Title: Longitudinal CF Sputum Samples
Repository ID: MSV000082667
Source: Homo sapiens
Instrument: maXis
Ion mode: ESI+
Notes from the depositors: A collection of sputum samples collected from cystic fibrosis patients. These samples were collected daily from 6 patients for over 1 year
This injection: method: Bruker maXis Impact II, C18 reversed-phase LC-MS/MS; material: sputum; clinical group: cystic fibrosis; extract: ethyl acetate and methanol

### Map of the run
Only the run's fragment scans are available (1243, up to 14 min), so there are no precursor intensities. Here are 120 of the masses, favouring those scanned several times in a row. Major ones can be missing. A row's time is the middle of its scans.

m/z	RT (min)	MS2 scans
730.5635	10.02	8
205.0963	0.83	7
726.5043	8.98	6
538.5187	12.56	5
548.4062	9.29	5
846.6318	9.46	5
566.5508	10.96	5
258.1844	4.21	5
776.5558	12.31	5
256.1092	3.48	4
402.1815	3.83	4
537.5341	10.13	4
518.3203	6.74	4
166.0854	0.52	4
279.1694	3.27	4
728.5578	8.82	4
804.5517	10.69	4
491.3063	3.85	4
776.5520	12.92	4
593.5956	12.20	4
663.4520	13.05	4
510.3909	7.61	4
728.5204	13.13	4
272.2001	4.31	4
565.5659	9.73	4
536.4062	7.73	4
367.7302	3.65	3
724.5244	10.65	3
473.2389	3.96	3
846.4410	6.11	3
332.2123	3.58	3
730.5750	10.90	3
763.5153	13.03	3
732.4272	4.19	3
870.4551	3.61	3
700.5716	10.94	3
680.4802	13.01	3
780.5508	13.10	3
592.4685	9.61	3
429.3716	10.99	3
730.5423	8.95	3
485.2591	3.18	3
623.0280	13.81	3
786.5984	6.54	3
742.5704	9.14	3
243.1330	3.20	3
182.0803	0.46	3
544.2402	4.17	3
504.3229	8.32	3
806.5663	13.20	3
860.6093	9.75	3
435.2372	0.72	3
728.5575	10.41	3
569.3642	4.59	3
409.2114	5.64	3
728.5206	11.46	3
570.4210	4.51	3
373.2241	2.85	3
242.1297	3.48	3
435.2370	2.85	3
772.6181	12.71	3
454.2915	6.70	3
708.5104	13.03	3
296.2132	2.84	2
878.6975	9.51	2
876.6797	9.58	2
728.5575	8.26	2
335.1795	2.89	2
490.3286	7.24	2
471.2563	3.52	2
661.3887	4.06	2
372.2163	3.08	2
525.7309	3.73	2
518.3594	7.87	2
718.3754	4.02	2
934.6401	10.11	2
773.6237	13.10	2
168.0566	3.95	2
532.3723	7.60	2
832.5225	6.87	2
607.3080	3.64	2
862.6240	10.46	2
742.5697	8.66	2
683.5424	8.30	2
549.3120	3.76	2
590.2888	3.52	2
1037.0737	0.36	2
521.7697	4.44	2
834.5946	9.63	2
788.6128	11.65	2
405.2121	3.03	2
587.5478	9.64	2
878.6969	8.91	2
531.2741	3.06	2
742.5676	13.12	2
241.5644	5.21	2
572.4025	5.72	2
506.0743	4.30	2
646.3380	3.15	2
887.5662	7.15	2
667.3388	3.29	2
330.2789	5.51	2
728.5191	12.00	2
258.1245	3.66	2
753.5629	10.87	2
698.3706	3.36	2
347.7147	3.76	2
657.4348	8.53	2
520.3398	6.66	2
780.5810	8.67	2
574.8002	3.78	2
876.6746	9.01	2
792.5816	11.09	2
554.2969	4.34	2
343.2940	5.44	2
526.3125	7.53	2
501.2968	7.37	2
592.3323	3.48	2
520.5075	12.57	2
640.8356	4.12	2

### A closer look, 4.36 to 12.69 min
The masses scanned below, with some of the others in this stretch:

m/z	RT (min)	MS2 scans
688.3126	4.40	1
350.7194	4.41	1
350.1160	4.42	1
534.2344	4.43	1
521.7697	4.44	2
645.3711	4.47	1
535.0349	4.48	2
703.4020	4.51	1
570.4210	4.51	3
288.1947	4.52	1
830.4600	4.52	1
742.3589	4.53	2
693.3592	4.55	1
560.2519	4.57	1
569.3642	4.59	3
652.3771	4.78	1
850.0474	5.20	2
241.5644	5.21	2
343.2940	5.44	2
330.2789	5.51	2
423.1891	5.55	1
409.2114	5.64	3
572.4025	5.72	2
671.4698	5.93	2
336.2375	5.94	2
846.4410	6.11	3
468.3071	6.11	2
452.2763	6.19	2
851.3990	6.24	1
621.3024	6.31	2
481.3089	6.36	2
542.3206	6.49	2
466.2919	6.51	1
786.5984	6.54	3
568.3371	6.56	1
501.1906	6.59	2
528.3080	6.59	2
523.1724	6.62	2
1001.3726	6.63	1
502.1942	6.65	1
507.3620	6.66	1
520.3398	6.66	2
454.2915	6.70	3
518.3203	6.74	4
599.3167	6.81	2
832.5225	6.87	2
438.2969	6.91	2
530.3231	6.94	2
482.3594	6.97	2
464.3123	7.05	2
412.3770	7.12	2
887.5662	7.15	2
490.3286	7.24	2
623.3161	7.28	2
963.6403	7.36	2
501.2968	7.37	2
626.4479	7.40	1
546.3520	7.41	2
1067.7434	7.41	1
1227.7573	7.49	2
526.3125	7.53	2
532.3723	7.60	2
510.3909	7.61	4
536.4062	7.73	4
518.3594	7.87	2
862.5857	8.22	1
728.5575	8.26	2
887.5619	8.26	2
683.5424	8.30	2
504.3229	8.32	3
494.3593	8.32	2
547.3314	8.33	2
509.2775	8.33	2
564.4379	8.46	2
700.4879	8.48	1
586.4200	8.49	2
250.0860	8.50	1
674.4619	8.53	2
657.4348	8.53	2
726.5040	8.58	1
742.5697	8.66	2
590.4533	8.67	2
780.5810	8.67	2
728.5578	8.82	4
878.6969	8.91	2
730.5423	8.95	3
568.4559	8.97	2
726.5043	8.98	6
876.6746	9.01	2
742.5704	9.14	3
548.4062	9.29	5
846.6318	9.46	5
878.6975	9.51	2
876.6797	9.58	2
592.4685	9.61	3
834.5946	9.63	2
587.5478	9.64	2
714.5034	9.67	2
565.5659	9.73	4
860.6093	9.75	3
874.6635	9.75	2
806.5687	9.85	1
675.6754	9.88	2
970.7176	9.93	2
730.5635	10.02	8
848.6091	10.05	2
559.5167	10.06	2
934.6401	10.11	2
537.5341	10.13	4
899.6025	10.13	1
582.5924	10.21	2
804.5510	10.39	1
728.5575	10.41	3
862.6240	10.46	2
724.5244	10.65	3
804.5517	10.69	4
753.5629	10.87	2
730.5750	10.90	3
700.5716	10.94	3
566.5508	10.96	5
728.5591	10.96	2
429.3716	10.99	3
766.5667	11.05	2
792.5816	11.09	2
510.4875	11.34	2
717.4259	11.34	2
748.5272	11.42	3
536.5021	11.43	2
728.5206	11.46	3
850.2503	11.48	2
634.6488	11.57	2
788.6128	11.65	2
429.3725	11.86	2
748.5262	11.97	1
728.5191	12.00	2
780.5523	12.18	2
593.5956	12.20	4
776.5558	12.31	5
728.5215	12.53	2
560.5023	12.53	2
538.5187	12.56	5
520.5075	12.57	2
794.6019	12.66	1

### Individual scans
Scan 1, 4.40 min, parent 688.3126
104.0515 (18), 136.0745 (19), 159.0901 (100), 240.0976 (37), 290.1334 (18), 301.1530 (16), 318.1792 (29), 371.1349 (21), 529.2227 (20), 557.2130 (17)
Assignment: Fragments with one fitting formula: 159.0901 C10H11N2+, 136.0745 C8H10NO+. Often a marker: 159.0901 (tryptophan immonium), 136.0745 (tyrosine immonium); isomers are possible. No confident formula. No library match.

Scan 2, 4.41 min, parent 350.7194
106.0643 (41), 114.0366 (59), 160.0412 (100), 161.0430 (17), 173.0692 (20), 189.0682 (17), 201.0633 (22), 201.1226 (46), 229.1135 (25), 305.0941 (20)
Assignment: Fragments with one fitting formula: 106.0643 C7H8N+. No confident formula. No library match.

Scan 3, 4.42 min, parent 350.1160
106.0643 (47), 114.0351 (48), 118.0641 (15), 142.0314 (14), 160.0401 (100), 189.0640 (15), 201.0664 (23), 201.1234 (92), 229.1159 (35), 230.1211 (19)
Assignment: Best ion formula, uncertain: C16H20N3O4S+. This scan alone may not settle the call.

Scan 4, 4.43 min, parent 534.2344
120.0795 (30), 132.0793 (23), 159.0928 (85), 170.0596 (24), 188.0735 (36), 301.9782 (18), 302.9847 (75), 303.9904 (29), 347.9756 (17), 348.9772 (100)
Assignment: Ion formula C28H32N5O6+; adduct and structure open. This scan alone may not settle the call.

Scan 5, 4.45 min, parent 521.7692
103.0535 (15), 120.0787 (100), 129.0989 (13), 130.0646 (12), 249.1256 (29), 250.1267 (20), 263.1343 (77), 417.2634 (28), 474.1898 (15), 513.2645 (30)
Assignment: Fragments with one fitting formula: 130.0646 C9H8N+, 103.0535 C8H7+. No confident formula. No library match.

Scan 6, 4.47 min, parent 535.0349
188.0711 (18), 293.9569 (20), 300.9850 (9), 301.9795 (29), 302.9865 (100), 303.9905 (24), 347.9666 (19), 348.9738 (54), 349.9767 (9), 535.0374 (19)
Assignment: Ranked ion formulas (unconfirmed): C14H21N2O16P2+, score 0.38. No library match.

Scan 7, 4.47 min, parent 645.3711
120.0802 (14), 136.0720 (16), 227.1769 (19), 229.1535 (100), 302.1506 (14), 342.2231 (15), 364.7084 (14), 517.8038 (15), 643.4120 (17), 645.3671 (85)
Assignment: Fragments with one fitting formula: 120.0802 C8H10N+. No confident formula. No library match.

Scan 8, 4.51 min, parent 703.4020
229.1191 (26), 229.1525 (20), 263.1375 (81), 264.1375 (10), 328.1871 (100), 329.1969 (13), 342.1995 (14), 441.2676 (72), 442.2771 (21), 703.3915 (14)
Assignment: Likely formula C35H54N6O9 ([M+H]+, ion C35H55N6O9+). This scan alone may not settle the call. Estimated probability 0.82.
Peak assignments: 229.1191 = C11H13N6+; 229.1525 = C11H21N2O3+; 263.1375 = C14H19N2O3+; 264.1375 = C18H18NO+; 329.1969 = C20H27NO3+•; 342.1995 = C16H28N3O5+; 441.2676 = C21H37N4O6+; 703.3915 = precursor

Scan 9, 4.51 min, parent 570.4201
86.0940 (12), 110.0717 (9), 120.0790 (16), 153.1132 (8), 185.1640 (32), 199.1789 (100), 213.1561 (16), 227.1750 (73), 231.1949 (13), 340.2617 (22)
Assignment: Best ion formula, uncertain: C29H56N5O6+. This scan alone may not settle the call. Estimated probability 0.80.
Candidates for C29H55N5O6 [M+H]+, with the chance of each: CC(C)CC(N)C(=O)NC(C(=O)NC(CC(C)C)C(=O)NC(CC(C)C)C(=O)NC(CC(C)C)C(=O)O)C(C)C 9%; CCC(C)C(N)C(=O)NC(C(=O)NC(C(=O)NC(C(=O)NC(C(=O)O)C(C)C)C(C)CC)C(C)CC)C(C)CC 5%; CCC(C)C(N)C(=O)NC(C(=O)NC(C(=O)NC(C(=O)NC(C(=O)O)C(C)CC)C(C)CC)C(C)CC)C(C)C 4%; CCC(C)C(NC(=O)C(N)CC(C)C)C(=O)NC(C(=O)NC(C(=O)NC(C(=O)O)C(C)C)C(C)CC)C(C)CC (in silico) 3%; something else 79%
Peak assignments: 153.1132 = C7H13N4+; 185.1640 = C10H21N2O+; 199.1789 = C11H23N2O+; 227.1750 = C12H23N2O2+; 231.1949 = C13H27O3+

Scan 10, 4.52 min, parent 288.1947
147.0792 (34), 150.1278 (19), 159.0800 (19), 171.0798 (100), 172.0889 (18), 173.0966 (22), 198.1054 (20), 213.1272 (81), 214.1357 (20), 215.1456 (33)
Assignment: Ion formula C18H26NO2+; adduct and structure open. This scan alone may not settle the call.

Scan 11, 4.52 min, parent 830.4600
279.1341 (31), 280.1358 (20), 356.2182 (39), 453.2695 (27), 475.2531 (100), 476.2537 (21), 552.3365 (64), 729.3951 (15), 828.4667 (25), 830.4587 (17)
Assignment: Best ion formula, uncertain: C39H65N7NaO11+. This ion alone may not settle the call. Estimated probability 0.52.

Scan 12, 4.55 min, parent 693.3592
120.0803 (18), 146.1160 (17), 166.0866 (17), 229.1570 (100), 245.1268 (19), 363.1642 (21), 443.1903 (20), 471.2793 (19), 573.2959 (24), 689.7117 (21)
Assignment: Best ion formula, uncertain: C36H49N6O8+. This ion alone may not settle the call. Estimated probability 0.51.
Peak assignments: 120.0803 = C8H10N+; 146.1160 = C7H16NO2+; 229.1570 = C16H21O+; 245.1268 = C14H17N2O2+; 363.1642 = C17H23N4O5+; 443.1903 = C22H27N4O6+; 471.2793 = C22H39N4O7+; 573.2959 = C35H37N6O2+

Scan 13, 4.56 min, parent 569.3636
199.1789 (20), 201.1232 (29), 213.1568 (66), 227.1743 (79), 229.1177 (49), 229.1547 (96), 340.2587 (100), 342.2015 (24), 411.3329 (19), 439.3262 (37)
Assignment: Best ion formula, uncertain: C27H49N6O7+. This scan alone may not settle the call. Estimated probability 0.80.
Peak assignments: 199.1789 = C11H23N2O+; 227.1743 = C12H23N2O2+; 439.3262 = C23H43N4O4+ (loss of C4H6N2O3)

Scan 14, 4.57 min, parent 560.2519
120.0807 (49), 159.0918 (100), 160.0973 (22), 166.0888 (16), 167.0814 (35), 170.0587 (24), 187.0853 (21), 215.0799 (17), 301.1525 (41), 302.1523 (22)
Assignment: Likely formula C27H37N5O6S ([M+H]+, ion C27H38N5O6S+). This scan alone may not settle the call. Estimated probability 0.74.
Peak assignments: 120.0807 = C8H10N+; 166.0888 = C6H16NO2S+; 167.0814 = C8H11N2O2+; 187.0853 = C11H11N2O+

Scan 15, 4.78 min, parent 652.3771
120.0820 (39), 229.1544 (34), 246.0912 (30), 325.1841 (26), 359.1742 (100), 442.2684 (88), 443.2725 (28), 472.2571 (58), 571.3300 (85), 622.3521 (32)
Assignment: No confident formula. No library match.

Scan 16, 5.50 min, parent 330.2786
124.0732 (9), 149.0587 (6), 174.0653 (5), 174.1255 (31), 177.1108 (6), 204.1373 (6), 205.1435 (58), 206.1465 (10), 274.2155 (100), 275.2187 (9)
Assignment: Best ion formula, uncertain: C22H36NO+. This scan alone may not settle the call. Estimated probability 0.85.
Peak assignments: 204.1373 = C13H18NO+ (loss of C9H18); 274.2155 = C18H28NO+ (loss of C4H8)

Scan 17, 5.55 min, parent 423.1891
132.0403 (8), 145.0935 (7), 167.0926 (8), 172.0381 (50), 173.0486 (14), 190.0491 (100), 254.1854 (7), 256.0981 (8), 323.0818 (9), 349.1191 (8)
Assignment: Likely formula C24H26N2O5 ([M+H]+, ion C24H27N2O5+). This scan alone may not settle the call. Estimated probability 0.73.
Peak assignments: 172.0381 = C10H6NO2+; 190.0491 = C10H8NO3+

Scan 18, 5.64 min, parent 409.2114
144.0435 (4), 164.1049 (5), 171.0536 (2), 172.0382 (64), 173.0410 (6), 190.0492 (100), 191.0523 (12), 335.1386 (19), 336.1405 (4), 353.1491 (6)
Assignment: Likely formula C24H28N2O4 ([M+H]+, ion C24H29N2O4+). This scan alone may not settle the call. Estimated probability 0.72.
Peak assignments: 144.0435 = C9H6NO+; 172.0382 = C10H6NO2+; 190.0492 = C10H8NO3+

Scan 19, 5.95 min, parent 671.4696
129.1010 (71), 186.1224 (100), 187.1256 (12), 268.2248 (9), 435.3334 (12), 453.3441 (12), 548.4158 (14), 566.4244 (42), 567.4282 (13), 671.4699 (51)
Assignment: Likely formula C33H62N6O8 ([M+H]+, ion C33H63N6O8+). Estimated probability 0.81.
Peak assignments: 129.1010 = C6H13N2O+; 186.1224 = C8H16N3O2+; 268.2248 = C16H30NO2+; 435.3334 = C26H45NO4+•; 566.4244 = C30H56N5O5+ (loss of C3H7NO3); 671.4699 = precursor

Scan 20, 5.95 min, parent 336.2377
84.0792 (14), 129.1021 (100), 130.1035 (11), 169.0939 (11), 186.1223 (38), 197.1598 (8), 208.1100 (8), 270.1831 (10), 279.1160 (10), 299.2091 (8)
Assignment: No confident formula. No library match.

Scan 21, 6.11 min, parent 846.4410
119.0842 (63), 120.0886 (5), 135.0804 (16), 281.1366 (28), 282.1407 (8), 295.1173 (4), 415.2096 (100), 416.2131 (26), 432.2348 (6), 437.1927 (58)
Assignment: Best ion formula, uncertain: C48H64NO12+. This ion alone may not settle the call. Estimated probability 0.71.
Peak assignments: 119.0842 = C9H11+; 135.0804 = C9H11O+; 281.1366 = C15H21O5+; 415.2096 = C24H31O6+; 432.2348 = C24H34NO6+; 437.1927 = C26H29O6+

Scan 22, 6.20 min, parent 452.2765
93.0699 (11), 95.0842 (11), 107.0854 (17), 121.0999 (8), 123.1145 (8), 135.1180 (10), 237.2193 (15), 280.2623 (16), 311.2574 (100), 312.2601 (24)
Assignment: lysophosphatidylethanolamine; LPE 16:1; C21H42NO7P; [M+H]+. The chain is known only by its carbons and double bonds.
Peak assignments: 93.0699 = C7H9+; 95.0842 = C7H11+; 107.0854 = C8H11+; 121.0999 = C9H13+; 237.2193 = C16H29O+; 280.2623 = C18H34NO+ (loss of C3H9O6P); 311.2574 = C19H35O3+ (loss of C2H8NO4P)

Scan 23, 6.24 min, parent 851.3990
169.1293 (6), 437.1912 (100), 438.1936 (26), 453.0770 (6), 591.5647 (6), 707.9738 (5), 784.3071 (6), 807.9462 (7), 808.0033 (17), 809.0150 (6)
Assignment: Best ion formula, uncertain: C48H60NaO12+. This scan alone may not settle the call. Estimated probability 0.71.
Peak assignments: 437.1912 = C24H30NaO6+

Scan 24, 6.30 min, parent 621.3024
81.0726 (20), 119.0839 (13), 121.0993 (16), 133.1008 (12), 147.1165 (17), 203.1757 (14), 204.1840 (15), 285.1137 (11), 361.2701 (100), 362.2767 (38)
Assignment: Tentatively the lipid LPI 20:4 (C29H49O12P, [M+H]+). This scan alone may not settle the call. Estimated probability 0.60.
Peak assignments: 119.0839 = C9H11+; 133.1008 = C10H13+; 147.1165 = C11H15+; 361.2701 = C23H37O3+

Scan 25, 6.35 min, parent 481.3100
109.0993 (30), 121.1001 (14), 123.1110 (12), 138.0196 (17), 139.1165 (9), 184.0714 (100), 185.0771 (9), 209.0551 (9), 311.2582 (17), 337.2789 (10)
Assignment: Best ion formula, uncertain: C23H47NO7P+. The selected precursor is its M+1 isotope peak. Estimated probability 0.63.

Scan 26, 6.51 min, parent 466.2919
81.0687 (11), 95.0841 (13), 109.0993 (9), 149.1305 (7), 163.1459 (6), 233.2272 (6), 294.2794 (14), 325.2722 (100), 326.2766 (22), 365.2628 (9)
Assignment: Level 3: LPE 17:1 | C22H44NO7P | [M+H]+.
Peak assignments: 81.0687 = C6H9+; 95.0841 = C7H11+; 325.2722 = C20H37O3+ (loss of C2H8NO4P)

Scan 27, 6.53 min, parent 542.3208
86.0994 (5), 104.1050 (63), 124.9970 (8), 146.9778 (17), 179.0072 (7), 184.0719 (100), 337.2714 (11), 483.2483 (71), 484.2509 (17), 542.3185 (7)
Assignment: Tentatively the lipid LPC 20:5 (C28H48NO7P, [M+H]+). This scan alone may not settle the call. Estimated probability 0.53.
Peak assignments: 184.0719 = C5H15NO4P+; 337.2714 = C21H37O3+; 483.2483 = C25H40O7P+ (loss of C3H9N); 542.3185 = precursor

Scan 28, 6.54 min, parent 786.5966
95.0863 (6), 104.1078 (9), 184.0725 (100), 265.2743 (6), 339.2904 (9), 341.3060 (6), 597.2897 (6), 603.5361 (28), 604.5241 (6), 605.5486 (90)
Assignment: [M+H]+ of PC 36:2, C44H84NO8P (rule-based lipid annotation). Sum composition; the individual chains are not resolved.
Peak assignments: 184.0725 = C5H15NO4P+; 603.5361 = C42H69NO+•; 605.5486 = C39H73O4+ (loss of C5H12NO4P)

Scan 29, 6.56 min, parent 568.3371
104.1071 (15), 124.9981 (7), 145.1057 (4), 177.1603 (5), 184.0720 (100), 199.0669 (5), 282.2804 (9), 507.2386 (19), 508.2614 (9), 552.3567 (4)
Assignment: Probably LPC 22:6, C30H50NO7P, as [M+H]+. Estimated probability 0.74.
Peak assignments: 104.1071 = C5H14NO+; 124.9981 = C2H6O4P+; 184.0720 = C5H15NO4P+

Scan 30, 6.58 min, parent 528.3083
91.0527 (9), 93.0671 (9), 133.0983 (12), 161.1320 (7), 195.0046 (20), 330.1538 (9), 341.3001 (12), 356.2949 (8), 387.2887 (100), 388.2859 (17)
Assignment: Best ion formula, uncertain: C27H47NO7P+. Estimated probability 0.70.
Peak assignments: 91.0527 = C7H7+; 161.1320 = C12H17+; 195.0046 = C5H8O6P+

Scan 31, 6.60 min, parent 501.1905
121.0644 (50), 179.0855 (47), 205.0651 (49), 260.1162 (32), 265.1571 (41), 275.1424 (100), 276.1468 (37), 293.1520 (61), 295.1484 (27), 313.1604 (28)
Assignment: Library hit: Fluticasone propionate; C25H31F3O5S; [M+H]+; CCC(=O)OC1(C(=O)SCF)C(C)CC2C3CC(F)C4=CC(=O)C=CC4(C)C3(F)C(O)CC21C.
Peak assignments: 179.0855 = C11H12FO+

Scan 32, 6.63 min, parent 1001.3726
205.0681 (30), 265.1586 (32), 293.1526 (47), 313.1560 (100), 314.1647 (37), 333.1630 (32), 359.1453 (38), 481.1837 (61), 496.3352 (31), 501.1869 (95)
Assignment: Elutes with scan 31, and together they fit one molecule, C25H31F3O5S, as [M+H]+ there and [2M+H]+ here. That would make the ion C50H63F6O10S2+.
Peak assignments: 205.0681 = C9H14FO2S+; 313.1560 = C23H21O+

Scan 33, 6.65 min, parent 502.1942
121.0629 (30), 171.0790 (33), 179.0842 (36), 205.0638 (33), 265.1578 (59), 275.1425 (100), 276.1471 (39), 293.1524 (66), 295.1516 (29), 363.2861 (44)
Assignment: [M+H]+ of C25H31F3O5S, probably Fluticasone propionate, CCC(=O)OC1(C(=O)SCF)C(C)CC2C3CC(F)C4=CC(=O)C=CC4(C)C3(F)C(O)CC21C. The selected precursor is its M+1 isotope peak. Estimated probability 0.79.

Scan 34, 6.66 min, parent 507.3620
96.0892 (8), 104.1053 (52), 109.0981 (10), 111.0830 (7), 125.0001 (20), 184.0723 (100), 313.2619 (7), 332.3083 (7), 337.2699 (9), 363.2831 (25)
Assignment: Best ion formula, uncertain: C26H53NO6P+. The selected precursor is its M+1 isotope peak. Estimated probability 0.76.

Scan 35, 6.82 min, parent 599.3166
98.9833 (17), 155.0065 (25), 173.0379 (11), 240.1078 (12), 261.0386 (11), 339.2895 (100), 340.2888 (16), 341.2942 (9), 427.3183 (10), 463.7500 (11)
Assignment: Best ion formula, uncertain: C27H52O12P+. This scan alone may not settle the call.

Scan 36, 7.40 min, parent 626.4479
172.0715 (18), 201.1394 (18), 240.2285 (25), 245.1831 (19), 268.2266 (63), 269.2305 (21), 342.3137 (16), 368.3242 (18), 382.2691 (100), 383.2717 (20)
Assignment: No confident formula. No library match.

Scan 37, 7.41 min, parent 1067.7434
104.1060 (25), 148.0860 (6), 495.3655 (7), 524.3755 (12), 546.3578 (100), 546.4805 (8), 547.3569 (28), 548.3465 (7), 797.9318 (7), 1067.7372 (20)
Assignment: Fragments with one fitting formula: 148.0860 C8H10N3+, 104.1060 C5H14NO+. Often a marker: 104.1060 (choline); isomers are possible. No confident formula. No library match.

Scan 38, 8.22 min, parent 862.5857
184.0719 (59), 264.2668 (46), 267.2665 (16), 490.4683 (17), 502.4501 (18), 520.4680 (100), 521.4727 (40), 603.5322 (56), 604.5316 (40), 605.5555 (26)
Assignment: No confident formula. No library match.

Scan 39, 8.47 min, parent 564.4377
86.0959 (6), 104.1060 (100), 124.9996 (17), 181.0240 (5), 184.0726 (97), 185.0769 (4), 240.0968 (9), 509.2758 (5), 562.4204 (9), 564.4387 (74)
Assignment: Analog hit: LPC 24:0 | [M+H]+ | delta -44.0262 | -C2H4O. So [M+H]+ of C30H62NO6P. The formula is firmer than the structure.
Peak assignments: 86.0959 = C5H12N+; 104.1060 = C5H14NO+; 124.9996 = C2H6O4P+; 184.0726 = C5H15NO4P+; 564.4387 = precursor

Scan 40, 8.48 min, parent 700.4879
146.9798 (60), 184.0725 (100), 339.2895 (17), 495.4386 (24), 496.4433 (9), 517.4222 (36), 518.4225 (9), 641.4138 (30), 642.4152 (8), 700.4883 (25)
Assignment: Ion formula C36H72NNaO8P+; adduct and structure open. Estimated probability 0.98.
Peak assignments: 339.2895 = C24H37N+•; 495.4386 = C31H59O4+; 517.4222 = C33H57O4+; 641.4138 = C33H63NaO8P+ (loss of C3H9N); 700.4883 = precursor

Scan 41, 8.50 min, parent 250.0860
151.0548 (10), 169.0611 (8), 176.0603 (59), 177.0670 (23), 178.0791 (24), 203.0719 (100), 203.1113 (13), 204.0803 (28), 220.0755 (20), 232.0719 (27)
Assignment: Best ion formula, uncertain: C16H12NO2+. This spectrum alone may not be enough to confirm it. Estimated probability 0.62.
Peak assignments: 176.0603 = C14H8+•; 203.0719 = C15H9N+•; 204.0803 = C15H10N+ (loss of CH2O2)

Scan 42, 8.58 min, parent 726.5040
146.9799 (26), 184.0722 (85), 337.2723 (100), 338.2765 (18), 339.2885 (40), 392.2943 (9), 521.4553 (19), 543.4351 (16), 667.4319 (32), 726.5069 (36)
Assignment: Likely formula C40H72NO8P ([M+H]+, ion C40H73NO8P+). Estimated probability 0.74. Likely class: Glycerophospholipids.
Peak assignments: 184.0722 = C5H15NO4P+; 337.2723 = C21H37O3+; 339.2885 = C21H39O3+; 667.4319 = C37H64O8P+ (loss of C3H9N); 726.5069 = precursor

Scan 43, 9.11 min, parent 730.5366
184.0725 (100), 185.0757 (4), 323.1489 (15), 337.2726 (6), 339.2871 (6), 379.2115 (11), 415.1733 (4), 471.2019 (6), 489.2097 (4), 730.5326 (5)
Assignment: phosphatidylcholine; PC 32:2; C40H76NO8P; [M+H]+.
Peak assignments: 184.0725 = C5H15NO4P+; 337.2726 = C21H37O3+; 339.2871 = C21H39O3+; 730.5326 = precursor

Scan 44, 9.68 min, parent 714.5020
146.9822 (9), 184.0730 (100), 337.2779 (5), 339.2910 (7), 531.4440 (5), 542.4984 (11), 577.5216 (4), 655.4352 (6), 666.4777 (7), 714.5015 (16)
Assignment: Best ion formula, uncertain: C37H74NNaO8P+. Estimated probability 0.80.
Peak assignments: 666.4777 = C36H70NNaO6P+ (loss of CH4O2); 714.5015 = precursor

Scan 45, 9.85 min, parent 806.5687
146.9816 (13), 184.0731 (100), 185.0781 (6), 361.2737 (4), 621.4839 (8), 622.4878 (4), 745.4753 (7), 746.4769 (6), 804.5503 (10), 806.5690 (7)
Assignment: Likely formula C46H80NO8P ([M+H]+, ion C46H81NO8P+). Estimated probability 0.92.
Peak assignments: 184.0731 = C5H15NO4P+; 806.5690 = precursor

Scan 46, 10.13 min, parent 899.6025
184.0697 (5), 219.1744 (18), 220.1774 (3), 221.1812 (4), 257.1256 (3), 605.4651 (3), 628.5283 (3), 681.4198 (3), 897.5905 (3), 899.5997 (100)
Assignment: Best ion formula, uncertain: C56H83O9+. This ion alone may not settle the call.

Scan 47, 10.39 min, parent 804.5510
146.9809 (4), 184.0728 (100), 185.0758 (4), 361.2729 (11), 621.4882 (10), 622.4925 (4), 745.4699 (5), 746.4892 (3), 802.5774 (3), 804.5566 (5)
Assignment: Likely formula C46H78NO8P ([M+H]+, ion C46H79NO8P+). Estimated probability 0.99.
Peak assignments: 184.0728 = C5H15NO4P+; 361.2729 = C23H37O3+; 804.5566 = precursor

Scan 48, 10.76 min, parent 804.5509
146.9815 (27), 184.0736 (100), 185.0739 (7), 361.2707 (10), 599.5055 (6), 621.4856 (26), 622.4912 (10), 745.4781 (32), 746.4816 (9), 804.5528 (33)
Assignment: Ion formula C44H80NNaO8P+; adduct and structure open. Estimated probability 0.98.
Peak assignments: 146.9815 = C2H5NaO4P+; 361.2707 = C23H37O3+; 621.4856 = C41H65O4+; 804.5528 = precursor

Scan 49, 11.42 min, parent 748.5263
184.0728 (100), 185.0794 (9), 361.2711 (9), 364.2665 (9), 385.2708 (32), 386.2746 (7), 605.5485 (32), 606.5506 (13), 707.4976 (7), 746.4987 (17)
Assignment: Best ion formula, uncertain: C43H75NO7P+. Estimated probability 0.74.
Peak assignments: 184.0728 = C5H15NO4P+; 185.0794 = C9H13O4+; 361.2711 = C23H37O3+; 385.2708 = C25H37O3+; 605.5485 = C39H73O4+ (loss of C4H2NO3P); 707.4976 = C41H72O7P+ (loss of C2H3N)

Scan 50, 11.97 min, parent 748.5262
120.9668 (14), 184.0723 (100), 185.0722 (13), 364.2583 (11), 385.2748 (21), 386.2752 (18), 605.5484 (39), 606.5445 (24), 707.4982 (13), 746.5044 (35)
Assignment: Best ion formula, uncertain: C43H75NO7P+. Estimated probability 0.74.
Peak assignments: 120.9668 = C2H2O4P+; 184.0723 = C5H15NO4P+; 364.2583 = C18H39NO4P+; 385.2748 = C28H35N+•; 605.5484 = C39H73O4+ (loss of C4H2NO3P); 707.4982 = C41H72O7P+ (loss of C2H3N)

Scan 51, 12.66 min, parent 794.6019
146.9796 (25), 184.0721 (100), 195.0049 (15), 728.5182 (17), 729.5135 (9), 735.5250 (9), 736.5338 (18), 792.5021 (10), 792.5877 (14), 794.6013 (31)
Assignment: Ion formula C44H86NNaO7P+; adduct and structure open. Estimated probability 0.96. Likely class: Glycerophospholipids. This ion alone may not settle the call.
Peak assignments: 735.5250 = C41H77NaO7P+ (loss of C3H9N); 794.6013 = precursor

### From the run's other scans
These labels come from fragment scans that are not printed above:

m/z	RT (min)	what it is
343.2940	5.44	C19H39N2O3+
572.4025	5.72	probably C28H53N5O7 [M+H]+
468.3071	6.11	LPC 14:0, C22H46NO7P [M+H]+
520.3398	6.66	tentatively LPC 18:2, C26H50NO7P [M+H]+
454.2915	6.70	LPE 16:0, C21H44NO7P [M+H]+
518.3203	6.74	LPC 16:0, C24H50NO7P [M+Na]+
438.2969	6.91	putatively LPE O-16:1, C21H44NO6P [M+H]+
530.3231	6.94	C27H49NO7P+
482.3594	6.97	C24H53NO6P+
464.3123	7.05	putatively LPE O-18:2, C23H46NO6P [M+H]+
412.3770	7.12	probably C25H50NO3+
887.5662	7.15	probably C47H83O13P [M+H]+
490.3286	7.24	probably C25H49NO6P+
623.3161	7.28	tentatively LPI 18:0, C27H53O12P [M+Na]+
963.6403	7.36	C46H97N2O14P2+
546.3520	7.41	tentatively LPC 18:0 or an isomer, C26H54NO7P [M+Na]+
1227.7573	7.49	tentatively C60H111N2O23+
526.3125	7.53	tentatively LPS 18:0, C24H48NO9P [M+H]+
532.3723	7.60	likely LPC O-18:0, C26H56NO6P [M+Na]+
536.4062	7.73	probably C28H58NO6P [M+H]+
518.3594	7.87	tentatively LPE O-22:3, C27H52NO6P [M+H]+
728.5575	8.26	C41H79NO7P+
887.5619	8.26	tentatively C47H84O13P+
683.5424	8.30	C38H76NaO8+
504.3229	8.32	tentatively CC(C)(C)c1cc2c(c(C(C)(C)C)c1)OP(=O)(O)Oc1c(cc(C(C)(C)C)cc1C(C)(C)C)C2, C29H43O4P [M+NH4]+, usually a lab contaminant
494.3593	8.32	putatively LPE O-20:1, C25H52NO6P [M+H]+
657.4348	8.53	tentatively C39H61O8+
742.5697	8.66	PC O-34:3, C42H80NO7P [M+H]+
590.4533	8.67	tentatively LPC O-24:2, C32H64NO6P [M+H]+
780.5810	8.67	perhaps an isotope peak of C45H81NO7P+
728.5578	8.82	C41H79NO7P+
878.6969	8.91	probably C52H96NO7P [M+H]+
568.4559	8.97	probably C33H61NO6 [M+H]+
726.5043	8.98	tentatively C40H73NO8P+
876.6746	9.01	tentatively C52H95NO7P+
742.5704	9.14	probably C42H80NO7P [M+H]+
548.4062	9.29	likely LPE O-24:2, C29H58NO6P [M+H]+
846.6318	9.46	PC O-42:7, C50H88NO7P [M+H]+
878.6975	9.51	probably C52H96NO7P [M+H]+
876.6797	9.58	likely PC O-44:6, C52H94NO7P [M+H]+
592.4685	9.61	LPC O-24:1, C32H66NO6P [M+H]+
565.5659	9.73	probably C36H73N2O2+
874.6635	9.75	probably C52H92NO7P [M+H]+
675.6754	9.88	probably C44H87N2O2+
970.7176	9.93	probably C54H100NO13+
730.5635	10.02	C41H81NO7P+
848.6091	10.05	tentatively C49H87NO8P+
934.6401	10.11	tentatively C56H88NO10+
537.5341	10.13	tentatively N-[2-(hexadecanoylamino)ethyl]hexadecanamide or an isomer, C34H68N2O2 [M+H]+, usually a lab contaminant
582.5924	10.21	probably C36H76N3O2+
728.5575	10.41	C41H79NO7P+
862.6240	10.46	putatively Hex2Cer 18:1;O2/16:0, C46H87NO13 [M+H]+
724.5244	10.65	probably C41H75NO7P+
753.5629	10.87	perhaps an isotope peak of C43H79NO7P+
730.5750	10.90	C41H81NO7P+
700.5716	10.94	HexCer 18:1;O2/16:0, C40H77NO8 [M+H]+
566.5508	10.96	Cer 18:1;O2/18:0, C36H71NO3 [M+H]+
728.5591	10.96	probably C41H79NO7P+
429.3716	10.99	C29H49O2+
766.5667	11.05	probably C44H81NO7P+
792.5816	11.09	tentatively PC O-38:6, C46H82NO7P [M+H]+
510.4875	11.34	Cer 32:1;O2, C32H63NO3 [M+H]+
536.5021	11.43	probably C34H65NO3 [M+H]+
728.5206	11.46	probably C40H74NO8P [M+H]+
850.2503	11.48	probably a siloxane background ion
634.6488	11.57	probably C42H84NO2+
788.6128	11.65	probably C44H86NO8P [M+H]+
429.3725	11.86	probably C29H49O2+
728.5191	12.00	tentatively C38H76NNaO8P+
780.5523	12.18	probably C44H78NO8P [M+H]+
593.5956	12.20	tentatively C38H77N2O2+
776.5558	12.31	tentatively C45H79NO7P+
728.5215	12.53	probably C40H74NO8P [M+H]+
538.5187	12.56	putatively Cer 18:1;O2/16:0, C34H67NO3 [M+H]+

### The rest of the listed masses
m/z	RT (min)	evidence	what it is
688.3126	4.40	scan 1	unknown
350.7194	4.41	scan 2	unknown
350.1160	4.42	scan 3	tentatively C16H20N3O4S+
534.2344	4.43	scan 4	probably C28H32N5O6+
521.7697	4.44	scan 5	unknown
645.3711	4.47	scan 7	unknown
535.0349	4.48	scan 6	unknown
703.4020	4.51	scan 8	probably C35H54N6O9 [M+H]+
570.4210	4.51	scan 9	tentatively C29H56N5O6+
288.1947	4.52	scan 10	probably C18H26NO2+
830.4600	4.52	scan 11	tentatively C39H65N7NaO11+
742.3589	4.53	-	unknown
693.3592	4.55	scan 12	tentatively C36H49N6O8+
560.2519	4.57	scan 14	probably C27H37N5O6S [M+H]+
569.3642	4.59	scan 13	tentatively C27H49N6O7+
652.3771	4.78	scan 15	unknown
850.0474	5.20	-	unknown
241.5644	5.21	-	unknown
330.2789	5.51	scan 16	tentatively C22H36NO+
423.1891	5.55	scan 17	probably C24H26N2O5 [M+H]+
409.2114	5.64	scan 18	probably C24H28N2O4 [M+H]+
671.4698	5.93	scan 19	probably C33H62N6O8 [M+H]+
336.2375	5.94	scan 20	unknown
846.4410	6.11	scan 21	tentatively C48H64NO12+
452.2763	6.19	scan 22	LPE 16:1, C21H42NO7P [M+H]+
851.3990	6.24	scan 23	tentatively C48H60NaO12+
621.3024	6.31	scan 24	tentatively LPI 20:4, C29H49O12P [M+H]+
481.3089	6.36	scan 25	perhaps an isotope peak of C23H47NO7P+
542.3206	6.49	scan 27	tentatively LPC 20:5, C28H48NO7P [M+H]+
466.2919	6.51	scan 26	LPE 17:1, C22H44NO7P [M+H]+
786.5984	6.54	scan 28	PC 36:2, C44H84NO8P [M+H]+
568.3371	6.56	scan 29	likely LPC 22:6, C30H50NO7P [M+H]+
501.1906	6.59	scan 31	putatively Fluticasone propionate, C25H31F3O5S [M+H]+
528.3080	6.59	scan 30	tentatively C27H47NO7P+
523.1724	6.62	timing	probably [M+Na]+ of the molecule that gives 501.1906 (putatively Fluticasone propionate)
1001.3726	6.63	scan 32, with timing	probably [2M+H]+ of the molecule that gives 501.1906 (putatively Fluticasone propionate)
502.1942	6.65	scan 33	perhaps an isotope peak of C25H32F3O5S+
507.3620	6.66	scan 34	perhaps an isotope peak of C26H53NO6P+
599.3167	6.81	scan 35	tentatively C27H52O12P+
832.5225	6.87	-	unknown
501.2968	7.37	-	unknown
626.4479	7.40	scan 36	unknown
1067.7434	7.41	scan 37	unknown
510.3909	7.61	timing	probably [M+H]+ of the molecule that gives 532.3723 (likely LPC O-18:0)
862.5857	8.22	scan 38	unknown
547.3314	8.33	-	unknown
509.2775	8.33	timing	probably [M+Na]+ of the molecule that gives 504.3229 (C29H43O4P), usually a lab contaminant
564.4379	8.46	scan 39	probably C30H62NO6P [M+H]+
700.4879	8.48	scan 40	C36H72NNaO8P+
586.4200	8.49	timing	probably [M+Na]+ of the molecule that gives 564.4379 (C30H62NO6P)
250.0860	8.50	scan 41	tentatively C16H12NO2+
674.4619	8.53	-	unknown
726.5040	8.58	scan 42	probably C40H72NO8P [M+H]+
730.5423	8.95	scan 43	PC 32:2, C40H76NO8P [M+H]+
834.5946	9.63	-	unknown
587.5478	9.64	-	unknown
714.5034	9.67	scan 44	tentatively C37H74NNaO8P+
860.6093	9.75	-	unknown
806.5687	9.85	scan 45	probably C46H80NO8P [M+H]+
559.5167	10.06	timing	probably [M+Na]+ of the molecule that gives 537.5341 (tentatively N-[2-(hexadecanoylamino)ethyl]hexadecanamide or an isomer), usually a lab contaminant
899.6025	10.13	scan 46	tentatively C56H83O9+
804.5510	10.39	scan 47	probably C46H78NO8P [M+H]+
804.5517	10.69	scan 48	C44H80NNaO8P+
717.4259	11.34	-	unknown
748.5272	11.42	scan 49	tentatively C43H75NO7P+
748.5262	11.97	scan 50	tentatively C43H75NO7P+
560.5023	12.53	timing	probably [M+Na]+ of the molecule that gives 538.5187 (putatively Cer 18:1;O2/16:0)
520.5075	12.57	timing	probably [M+H-H2O]+ of the molecule that gives 538.5187 (putatively Cer 18:1;O2/16:0)
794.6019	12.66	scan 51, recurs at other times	probably C44H86NNaO7P+ (perhaps background, or a peak's tail)

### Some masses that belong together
- At 6.59 min, 3 masses probably come from one molecule, putatively Fluticasone propionate (C25H31F3O5S): 501.1906 [M+H]+, 523.1724 [M+Na]+ and 1001.3726 [2M+H]+.
- At 7.60 min, 2 masses probably come from one molecule, likely LPC O-18:0 (C26H56NO6P): 532.3723 [M+Na]+ and 510.3909 [M+H]+.
- At 8.32 min, 2 masses probably come from one molecule, tentatively CC(C)(C)c1cc2c(c(C(C)(C)C)c1)OP(=O)(O)Oc1c(cc(C(C)(C)C)cc1C(C)(C)C)C2 (C29H43O4P), usually a lab contaminant: 504.3229 [M+NH4]+ and 509.2775 [M+Na]+.
- At 8.46 min, 2 masses probably come from one molecule, C30H62NO6P: 564.4379 [M+H]+ and 586.4200 [M+Na]+.
- At 10.13 min, 2 masses probably come from one molecule, tentatively N-[2-(hexadecanoylamino)ethyl]hexadecanamide or an isomer (C34H68N2O2), usually a lab contaminant: 537.5341 [M+H]+ and 559.5167 [M+Na]+.
- At 12.56 min, 3 masses probably come from one molecule, putatively Cer 18:1;O2/16:0 (C34H67NO3): 538.5187 [M+H]+, 560.5023 [M+Na]+ and 520.5075 [M+H-H2O]+.